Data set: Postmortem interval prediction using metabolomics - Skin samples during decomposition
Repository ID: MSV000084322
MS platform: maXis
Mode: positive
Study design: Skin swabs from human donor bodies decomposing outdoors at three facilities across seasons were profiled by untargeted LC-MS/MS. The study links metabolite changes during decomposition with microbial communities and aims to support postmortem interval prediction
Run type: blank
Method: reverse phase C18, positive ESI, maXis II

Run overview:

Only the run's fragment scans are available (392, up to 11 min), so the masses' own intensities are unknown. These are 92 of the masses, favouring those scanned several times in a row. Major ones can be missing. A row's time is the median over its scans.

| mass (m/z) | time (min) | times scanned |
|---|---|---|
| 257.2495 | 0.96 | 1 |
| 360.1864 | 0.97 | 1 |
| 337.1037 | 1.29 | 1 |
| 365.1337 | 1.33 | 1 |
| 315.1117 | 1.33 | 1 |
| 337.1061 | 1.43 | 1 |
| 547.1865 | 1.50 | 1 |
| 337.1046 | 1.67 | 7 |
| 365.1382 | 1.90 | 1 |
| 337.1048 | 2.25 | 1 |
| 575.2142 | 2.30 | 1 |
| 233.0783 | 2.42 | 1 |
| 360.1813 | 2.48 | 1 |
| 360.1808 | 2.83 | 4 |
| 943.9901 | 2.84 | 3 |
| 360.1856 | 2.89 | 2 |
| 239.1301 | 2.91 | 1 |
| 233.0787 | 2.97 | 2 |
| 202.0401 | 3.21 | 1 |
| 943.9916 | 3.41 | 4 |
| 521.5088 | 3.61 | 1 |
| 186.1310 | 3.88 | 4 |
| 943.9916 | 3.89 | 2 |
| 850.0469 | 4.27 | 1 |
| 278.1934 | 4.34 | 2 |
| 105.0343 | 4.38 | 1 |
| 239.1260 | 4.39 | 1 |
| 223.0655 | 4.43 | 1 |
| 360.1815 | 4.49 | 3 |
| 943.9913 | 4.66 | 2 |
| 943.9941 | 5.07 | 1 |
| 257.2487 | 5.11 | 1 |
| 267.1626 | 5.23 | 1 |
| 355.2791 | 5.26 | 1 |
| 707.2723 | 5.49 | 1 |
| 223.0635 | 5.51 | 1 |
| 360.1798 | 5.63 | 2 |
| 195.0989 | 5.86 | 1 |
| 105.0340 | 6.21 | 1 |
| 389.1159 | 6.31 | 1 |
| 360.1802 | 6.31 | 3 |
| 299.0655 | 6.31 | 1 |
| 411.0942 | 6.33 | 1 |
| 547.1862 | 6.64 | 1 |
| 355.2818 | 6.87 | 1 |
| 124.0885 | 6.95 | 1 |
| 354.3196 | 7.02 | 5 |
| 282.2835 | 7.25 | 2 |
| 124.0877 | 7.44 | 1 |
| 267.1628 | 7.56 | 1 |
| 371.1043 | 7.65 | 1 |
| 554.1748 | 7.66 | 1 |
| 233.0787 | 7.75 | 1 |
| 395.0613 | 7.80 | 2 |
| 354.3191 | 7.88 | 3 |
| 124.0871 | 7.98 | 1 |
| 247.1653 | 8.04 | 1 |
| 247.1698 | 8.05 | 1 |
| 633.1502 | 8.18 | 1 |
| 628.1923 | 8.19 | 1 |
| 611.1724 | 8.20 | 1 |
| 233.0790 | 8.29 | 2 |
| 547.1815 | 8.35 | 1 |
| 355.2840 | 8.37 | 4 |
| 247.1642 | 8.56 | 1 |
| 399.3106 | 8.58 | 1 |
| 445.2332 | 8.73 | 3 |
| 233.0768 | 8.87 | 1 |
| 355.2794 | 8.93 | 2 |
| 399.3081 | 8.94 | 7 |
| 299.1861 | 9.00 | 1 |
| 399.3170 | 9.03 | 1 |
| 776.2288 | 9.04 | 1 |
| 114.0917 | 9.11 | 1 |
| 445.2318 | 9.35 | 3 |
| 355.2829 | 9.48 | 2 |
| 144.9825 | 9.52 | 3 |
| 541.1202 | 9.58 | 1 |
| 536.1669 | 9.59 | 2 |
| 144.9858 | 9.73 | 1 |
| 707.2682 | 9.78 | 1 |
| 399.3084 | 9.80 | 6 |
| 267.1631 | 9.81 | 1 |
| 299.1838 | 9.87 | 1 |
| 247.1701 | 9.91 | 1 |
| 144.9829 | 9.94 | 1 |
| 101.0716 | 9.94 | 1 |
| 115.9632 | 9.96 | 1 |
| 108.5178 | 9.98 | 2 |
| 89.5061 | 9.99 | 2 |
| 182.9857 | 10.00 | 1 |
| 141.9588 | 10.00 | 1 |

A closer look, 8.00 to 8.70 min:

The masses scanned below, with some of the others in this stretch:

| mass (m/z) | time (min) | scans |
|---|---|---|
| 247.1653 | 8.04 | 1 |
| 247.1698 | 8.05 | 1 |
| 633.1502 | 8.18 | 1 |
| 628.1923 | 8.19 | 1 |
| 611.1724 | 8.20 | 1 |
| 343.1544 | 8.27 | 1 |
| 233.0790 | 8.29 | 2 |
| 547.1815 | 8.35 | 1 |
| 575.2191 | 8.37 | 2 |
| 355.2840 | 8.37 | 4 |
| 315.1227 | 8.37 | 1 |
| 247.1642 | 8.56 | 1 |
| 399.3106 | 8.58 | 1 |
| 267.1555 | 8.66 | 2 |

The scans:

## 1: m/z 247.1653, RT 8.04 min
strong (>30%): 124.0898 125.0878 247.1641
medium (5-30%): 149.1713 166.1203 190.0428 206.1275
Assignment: Ion formula C12H19N6+; adduct and structure open. This scan alone may not settle the call. Some main peaks are unassigned, so the spectrum may be mixed.

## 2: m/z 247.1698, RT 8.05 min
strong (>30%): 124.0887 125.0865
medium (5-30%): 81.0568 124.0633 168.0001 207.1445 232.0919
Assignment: Ion formula probably C16H23O2+. This scan alone may not settle the call.

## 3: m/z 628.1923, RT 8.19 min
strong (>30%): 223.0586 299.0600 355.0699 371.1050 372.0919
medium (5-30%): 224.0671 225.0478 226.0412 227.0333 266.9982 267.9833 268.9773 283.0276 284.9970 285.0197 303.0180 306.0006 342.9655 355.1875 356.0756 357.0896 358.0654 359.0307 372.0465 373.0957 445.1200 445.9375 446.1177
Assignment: Ion formula probably C27H34NO16+. This ion alone may not settle the call. Estimated probability 0.58.
Assigned peaks:
446.1177 C14H24NO15+
445.1200 C15H25O15+
372.0919 C15H18NO10+
358.0654 C10H16NO13+
355.1875 C22H27O4+
299.0600 C9H15O11+
283.0276 C8H11O11+
266.9982 C7H7O11+
227.0333 C13H7O4+
223.0586 C11H11O5+

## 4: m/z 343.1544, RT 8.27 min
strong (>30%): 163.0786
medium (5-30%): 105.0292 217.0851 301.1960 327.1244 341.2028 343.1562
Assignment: [M+H]+ of C20H22O5, probably Di(propylene glycol) dibenzoate, CC(COCC(C)OC(=O)c1ccccc1)OC(=O)c1ccccc1. Some main peaks are unassigned, so the spectrum may be mixed.

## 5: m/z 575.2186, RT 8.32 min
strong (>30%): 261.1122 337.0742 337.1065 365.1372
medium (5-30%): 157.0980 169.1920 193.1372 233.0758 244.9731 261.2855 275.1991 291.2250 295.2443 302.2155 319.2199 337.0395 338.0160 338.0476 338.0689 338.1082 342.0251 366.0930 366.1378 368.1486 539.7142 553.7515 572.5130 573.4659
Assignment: Likely formula C31H36O9 ([M+Na]+, ion C31H36NaO9+). This scan alone may not settle the call. Estimated probability 0.71.
Assigned peaks:
337.0742 C19H13O6+
295.2443 C22H31+

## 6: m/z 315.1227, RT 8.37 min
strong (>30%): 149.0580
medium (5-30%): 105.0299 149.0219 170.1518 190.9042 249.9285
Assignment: [M+H]+ of C18H18O5, probably Diethylene glycol dibenzoate, O=C(OCCOCCOC(=O)c1ccccc1)c1ccccc1. Estimated probability 0.76.
Candidates for C18H18O5 [M+H]+, with the chance of each:
Diethylene glycol dibenzoate, O=C(OCCOCCOC(=O)c1ccccc1)c1ccccc1 0.76
other 0.24
Assigned peaks:
149.0580 C9H9O2+
149.0219 C8H5O3+

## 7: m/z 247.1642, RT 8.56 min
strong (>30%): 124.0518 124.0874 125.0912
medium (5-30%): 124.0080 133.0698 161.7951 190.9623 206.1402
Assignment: Ion formula probably C12H19N6+. This scan alone may not settle the call.

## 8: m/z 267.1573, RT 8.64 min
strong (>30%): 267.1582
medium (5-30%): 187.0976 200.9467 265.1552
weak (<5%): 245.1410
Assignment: Ion formula probably C15H23O4+. This scan alone may not settle the call.

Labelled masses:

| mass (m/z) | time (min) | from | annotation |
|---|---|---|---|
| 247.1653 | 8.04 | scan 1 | probably C12H19N6+ (the spectrum may be mixed) |
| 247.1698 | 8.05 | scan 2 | tentatively C16H23O2+ |
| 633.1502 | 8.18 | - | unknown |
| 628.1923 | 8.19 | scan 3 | tentatively C27H34NO16+ |
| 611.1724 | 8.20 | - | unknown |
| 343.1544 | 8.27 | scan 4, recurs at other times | likely Di(propylene glycol) dibenzoate, C20H22O5 [M+H]+ (the spectrum may be mixed), usually a lab contaminant (perhaps background, or a peak's tail) |
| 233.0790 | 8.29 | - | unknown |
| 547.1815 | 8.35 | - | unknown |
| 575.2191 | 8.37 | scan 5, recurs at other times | probably C31H36O9 [M+Na]+ (perhaps background, or a peak's tail) |
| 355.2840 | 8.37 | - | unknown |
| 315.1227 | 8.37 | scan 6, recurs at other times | likely Diethylene glycol dibenzoate, C18H18O5 [M+H]+, usually a lab contaminant (perhaps background, or a peak's tail) |
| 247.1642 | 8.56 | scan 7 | tentatively C12H19N6+ |
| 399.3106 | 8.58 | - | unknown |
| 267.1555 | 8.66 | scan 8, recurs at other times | tentatively C15H23O4+ (perhaps background, or a peak's tail) |